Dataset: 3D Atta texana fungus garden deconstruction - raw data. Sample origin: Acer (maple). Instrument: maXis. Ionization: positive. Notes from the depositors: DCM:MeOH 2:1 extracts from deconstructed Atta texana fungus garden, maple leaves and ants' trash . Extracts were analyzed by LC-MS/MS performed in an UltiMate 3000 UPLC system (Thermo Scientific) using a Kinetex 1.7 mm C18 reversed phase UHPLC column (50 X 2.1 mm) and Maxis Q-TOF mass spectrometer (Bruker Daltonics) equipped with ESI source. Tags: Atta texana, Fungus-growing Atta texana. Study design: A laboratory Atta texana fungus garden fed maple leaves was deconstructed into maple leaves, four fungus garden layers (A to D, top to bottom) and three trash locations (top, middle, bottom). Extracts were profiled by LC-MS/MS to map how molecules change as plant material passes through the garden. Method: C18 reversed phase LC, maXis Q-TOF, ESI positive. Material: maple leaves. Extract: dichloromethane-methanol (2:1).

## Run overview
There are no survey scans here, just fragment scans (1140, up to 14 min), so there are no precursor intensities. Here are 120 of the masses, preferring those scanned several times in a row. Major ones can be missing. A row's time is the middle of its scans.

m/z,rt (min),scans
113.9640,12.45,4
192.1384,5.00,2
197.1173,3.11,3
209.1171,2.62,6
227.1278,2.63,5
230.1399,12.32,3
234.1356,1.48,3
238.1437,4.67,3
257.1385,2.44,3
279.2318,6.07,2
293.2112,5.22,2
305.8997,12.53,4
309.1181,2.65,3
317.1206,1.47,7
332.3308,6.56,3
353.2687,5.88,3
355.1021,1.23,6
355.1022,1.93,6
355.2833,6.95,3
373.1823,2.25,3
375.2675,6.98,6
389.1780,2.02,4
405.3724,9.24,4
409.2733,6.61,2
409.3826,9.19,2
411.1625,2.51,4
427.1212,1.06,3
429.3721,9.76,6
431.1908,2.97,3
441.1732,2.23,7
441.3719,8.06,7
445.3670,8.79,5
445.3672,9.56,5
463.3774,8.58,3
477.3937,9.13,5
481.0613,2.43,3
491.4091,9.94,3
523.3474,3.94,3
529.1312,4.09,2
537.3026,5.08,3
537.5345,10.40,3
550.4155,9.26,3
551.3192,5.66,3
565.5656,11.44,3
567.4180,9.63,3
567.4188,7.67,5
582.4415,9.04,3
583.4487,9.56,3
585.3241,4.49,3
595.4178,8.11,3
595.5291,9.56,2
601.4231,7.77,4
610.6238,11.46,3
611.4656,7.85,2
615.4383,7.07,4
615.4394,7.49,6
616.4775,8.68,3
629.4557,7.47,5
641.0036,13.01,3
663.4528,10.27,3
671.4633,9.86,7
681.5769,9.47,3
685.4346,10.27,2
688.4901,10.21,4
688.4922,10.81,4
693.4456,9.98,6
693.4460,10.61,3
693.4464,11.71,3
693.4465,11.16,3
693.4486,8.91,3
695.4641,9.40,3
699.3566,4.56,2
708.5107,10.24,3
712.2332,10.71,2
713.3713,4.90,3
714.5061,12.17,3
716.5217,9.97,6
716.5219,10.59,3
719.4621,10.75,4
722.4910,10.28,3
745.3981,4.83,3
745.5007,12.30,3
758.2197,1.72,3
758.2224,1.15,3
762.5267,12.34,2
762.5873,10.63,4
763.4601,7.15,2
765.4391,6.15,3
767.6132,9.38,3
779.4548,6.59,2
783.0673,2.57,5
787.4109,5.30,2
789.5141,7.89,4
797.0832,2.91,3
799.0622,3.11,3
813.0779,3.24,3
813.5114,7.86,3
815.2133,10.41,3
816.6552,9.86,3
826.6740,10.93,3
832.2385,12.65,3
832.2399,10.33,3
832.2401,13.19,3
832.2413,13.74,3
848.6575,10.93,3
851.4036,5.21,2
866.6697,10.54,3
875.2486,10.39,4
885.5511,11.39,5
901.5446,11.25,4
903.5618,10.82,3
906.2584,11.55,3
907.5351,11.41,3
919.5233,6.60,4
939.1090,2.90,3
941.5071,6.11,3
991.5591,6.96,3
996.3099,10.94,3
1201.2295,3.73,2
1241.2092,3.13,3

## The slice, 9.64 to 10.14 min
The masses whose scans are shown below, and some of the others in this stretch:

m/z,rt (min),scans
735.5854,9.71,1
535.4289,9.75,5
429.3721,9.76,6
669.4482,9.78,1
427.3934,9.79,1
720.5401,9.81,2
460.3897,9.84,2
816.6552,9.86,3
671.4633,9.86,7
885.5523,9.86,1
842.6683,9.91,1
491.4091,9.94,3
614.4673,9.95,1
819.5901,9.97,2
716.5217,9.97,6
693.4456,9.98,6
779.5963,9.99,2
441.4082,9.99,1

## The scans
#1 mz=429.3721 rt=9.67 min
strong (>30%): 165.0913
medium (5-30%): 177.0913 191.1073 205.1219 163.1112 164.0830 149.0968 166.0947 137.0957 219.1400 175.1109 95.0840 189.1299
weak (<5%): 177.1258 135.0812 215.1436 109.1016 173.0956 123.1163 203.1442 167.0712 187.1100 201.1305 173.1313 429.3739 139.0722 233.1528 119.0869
Likely formula C29H48O2 ([M+H]+, ion C29H49O2+). Confidence 0.73. Class: Prenol lipids.
Peaks: 429.3739 precursor; 205.1219 C13H17O2+; 191.1073 C12H15O2+; 177.0913 C11H13O2+; 165.0913 C10H13O2+; 164.0830 C10H12O2+•; 163.1112 C11H15O+; 149.0968 C10H13O+; 137.0957 C9H13O+; 135.0812 C9H11O+

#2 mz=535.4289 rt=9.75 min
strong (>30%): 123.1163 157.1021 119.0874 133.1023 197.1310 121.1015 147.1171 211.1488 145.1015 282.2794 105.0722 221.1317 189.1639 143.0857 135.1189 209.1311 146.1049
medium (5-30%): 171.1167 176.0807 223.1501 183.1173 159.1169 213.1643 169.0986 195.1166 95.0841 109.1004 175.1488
Best ion formula, uncertain: C40H55+. Confidence 0.57.
Peaks: 221.1317 C17H17+; 213.1643 C16H21+; 211.1488 C16H19+; 195.1166 C15H15+; 189.1639 C14H21+; 183.1173 C14H15+; 175.1488 C13H19+; 171.1167 C13H15+; 159.1169 C12H15+; 157.1021 C12H13+; 147.1171 C11H15+; 145.1015 C11H13+; 143.0857 C11H11+; 133.1023 C10H13+; 123.1163 C9H15+; 121.1015 C9H13+; 109.1004 C8H13+

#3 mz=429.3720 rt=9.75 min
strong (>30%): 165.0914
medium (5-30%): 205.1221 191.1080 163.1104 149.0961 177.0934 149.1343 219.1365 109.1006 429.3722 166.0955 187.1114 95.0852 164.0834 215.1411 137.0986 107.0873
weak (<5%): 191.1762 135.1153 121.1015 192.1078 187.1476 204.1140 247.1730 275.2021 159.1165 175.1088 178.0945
Ion formula C29H49O2+; adduct and structure open. A better scan would help confirm this. Confidence 0.95.
Peaks: 429.3722 precursor; 205.1221 C13H17O2+; 187.1114 C13H15O+; 165.0914 C10H13O2+; 149.0961 C10H13O+; 109.1006 C8H13+; 95.0852 C7H11+

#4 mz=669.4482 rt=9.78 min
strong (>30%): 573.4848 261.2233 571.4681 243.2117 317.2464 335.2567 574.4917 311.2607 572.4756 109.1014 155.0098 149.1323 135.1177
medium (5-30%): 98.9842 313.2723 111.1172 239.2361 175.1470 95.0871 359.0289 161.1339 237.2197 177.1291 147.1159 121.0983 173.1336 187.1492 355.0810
Best ion formula, uncertain: C37H66O8P+.

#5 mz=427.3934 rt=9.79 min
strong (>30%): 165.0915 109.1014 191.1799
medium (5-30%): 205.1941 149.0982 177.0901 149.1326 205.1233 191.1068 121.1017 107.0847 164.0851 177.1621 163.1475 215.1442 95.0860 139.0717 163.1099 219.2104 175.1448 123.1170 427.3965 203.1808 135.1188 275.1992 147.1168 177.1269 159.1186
Best ion formula, uncertain: C30H51O+. Another ion of the same compound would help confirm this. Some main peaks are unassigned, so the spectrum may be mixed.

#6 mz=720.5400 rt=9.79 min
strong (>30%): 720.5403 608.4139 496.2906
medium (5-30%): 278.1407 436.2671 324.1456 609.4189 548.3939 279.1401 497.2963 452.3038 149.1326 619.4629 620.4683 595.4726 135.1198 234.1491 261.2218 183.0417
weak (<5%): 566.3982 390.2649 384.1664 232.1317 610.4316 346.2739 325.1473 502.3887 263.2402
Small ions: 149.1326 C11H17+.

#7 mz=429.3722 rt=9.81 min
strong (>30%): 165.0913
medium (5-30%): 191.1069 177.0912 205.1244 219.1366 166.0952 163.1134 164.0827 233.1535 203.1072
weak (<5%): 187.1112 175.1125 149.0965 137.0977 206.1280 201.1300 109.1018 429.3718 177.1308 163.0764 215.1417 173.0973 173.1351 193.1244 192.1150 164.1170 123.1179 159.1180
Likely formula C29H48O2 ([M+H]+, ion C29H49O2+). Confidence 0.73. Class: Prenol lipids.
Peaks: 429.3718 precursor; 233.1535 C15H21O2+; 203.1072 C13H15O2+; 191.1069 C12H15O2+; 187.1112 C13H15O+; 177.0912 C11H13O2+; 175.1125 C12H15O+; 165.0913 C10H13O2+; 149.0965 C10H13O+

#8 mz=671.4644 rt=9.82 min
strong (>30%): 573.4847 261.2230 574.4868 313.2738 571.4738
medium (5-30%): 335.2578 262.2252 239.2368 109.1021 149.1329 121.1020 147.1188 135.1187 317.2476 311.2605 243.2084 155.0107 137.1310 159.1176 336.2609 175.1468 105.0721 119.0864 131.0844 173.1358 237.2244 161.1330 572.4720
Ion formula C37H68O8P+; adduct and structure open. Another ion of the same compound would help confirm this.

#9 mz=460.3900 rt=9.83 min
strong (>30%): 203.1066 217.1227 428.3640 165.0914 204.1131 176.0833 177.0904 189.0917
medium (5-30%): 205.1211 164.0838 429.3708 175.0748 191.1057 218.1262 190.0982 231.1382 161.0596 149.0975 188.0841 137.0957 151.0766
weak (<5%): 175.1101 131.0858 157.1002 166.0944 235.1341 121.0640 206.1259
Mass differences fit CH4O to 428.3640. Candidate ion formulas, none certain: C28H50N3O2+, score 0.18.

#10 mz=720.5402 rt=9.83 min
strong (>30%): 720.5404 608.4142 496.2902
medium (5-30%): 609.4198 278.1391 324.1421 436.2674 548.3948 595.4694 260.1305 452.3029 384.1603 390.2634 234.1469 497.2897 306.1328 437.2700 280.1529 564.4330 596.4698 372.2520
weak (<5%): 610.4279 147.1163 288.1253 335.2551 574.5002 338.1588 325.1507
Small ions: 147.1163 C11H15+.

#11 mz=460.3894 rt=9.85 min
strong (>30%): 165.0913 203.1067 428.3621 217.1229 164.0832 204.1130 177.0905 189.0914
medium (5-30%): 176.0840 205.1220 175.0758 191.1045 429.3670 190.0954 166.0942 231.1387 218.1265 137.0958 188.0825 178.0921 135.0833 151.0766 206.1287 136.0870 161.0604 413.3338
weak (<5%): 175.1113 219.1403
Small ions: 136.0870 C7H10N3+. Candidate ion formulas, none certain: C28H50N3O2+, score 0.49.

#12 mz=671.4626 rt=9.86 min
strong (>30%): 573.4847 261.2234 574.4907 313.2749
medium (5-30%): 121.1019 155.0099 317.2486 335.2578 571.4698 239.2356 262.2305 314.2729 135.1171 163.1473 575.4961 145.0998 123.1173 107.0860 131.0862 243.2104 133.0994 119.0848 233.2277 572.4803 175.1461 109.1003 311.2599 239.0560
Ion formula C37H68O8P+; adduct and structure open.

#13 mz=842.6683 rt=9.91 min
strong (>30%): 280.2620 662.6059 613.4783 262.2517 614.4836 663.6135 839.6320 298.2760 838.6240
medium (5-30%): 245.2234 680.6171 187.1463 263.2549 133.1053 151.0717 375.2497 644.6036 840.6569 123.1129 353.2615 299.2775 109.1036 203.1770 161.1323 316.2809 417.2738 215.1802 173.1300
Ion formula C48H92NO10+; adduct and structure open.

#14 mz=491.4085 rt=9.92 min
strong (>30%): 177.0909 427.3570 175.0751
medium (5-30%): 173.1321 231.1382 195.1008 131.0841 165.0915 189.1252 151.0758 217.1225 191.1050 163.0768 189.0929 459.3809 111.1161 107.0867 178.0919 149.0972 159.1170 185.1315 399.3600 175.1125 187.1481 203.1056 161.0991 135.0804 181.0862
Ion formula C31H55O4+; adduct and structure open. Confidence 0.93.
Peaks: 427.3570 C29H47O2+; 231.1382 C15H19O2+; 217.1225 C14H17O2+; 195.1008 C11H15O3+; 187.1481 C14H19+; 181.0862 C10H13O3+; 177.0909 C11H13O2+; 175.1125 C12H15O+; 175.0751 C11H11O2+; 173.1321 C13H17+; 165.0915 C10H13O2+; 159.1170 C12H15+; 151.0758 C9H11O2+; 149.0972 C10H13O+; 135.0804 C9H11O+; 111.1161 C8H15+

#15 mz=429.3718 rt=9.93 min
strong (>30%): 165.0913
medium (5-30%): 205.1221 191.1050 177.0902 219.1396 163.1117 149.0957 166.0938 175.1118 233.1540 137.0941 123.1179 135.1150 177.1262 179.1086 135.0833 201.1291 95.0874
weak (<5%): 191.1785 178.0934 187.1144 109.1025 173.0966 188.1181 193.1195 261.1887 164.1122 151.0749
Ion formula C29H49O2+; adduct and structure open. A better scan would help confirm this. Confidence 0.95.
Peaks: 233.1540 C15H21O2+; 205.1221 C13H17O2+; 175.1118 C12H15O+; 173.0966 C12H13O+; 165.0913 C10H13O2+; 163.1117 C11H15O+; 149.0957 C10H13O+; 123.1179 C9H15+

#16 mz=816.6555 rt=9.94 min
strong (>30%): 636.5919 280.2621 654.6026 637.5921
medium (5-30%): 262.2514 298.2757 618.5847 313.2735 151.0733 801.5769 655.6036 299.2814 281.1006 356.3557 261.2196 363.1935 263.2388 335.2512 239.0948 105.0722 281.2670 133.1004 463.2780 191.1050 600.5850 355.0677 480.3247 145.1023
Likely formula C46H89NO10 ([M+H]+, ion C46H90NO10+). Confidence 0.80. Class: Sphingolipids.
Peaks: 654.6026 C40H80NO5+; 637.5921 C44H77O2+; 636.5919 C40H78NO4+; 618.5847 C40H76NO3+; 313.2735 C19H37O3+; 298.2757 C18H36NO2+; 145.1023 C11H13+; 133.1004 C10H13+

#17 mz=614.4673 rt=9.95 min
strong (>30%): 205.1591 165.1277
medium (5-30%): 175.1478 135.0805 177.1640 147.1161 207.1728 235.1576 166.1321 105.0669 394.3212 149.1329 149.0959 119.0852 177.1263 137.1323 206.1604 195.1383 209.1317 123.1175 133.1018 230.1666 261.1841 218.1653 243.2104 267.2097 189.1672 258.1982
Small ions: 165.1277 C11H17O+, 149.1329 C11H17+, 137.1323 C10H17+, 135.0805 C9H11O+, 133.1018 C10H13+, 123.1175 C9H15+, 119.0852 C9H11+. Candidate ion formulas, none certain: C40H60N3O2+, score 0.11.

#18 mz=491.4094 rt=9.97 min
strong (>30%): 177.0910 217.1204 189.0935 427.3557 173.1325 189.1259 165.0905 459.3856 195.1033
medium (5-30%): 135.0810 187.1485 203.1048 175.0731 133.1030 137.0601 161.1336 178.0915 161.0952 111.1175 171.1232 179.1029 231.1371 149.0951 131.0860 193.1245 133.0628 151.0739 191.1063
Mass differences fit CH4O to 459.3856. Small ions: 173.1325 C13H17+, 135.0810 C9H11O+, 131.0860 C10H11+, 111.1175 C8H15+.

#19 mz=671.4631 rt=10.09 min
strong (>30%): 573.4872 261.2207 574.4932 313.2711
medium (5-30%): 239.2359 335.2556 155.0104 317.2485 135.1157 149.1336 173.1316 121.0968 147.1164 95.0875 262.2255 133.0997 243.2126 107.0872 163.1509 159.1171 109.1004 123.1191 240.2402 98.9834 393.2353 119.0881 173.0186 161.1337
Likely the lipid PA 34:3 (C37H67O8P, [M+H]+). A better scan would help confirm this. Confidence 0.85.
Peaks: 573.4872 C37H65O4+; 317.2485 C21H33O2+; 261.2207 C18H29O+; 159.1171 C12H15+; 155.0104 C3H8O5P+; 149.1336 C11H17+; 147.1164 C11H15+; 109.1004 C8H13+; 98.9834 H4O4P+

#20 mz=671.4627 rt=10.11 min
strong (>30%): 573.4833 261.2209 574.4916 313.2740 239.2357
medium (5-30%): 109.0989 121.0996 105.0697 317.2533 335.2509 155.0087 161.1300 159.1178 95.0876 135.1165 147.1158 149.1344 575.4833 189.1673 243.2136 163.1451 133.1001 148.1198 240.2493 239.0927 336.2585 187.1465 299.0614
Ion formula C37H68O8P+; adduct and structure open. A better scan would help confirm this.

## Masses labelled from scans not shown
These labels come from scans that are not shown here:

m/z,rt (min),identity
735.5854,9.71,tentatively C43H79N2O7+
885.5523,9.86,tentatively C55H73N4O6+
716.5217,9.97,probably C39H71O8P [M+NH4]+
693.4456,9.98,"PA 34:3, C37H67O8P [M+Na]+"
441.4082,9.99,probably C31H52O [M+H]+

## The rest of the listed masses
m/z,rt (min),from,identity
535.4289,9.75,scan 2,tentatively C40H55+
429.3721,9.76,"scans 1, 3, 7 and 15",probably C29H48O2 [M+H]+
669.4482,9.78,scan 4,tentatively C37H66O8P+
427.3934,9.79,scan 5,tentatively C30H51O+ (the spectrum may be mixed)
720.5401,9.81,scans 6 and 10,no label
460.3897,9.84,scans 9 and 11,no label
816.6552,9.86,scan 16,probably C46H89NO10 [M+H]+
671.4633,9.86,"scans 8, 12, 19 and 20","likely PA 34:3, C37H67O8P [M+H]+"
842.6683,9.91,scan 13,probably C48H92NO10+
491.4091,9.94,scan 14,C31H55O4+
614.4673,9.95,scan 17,no label
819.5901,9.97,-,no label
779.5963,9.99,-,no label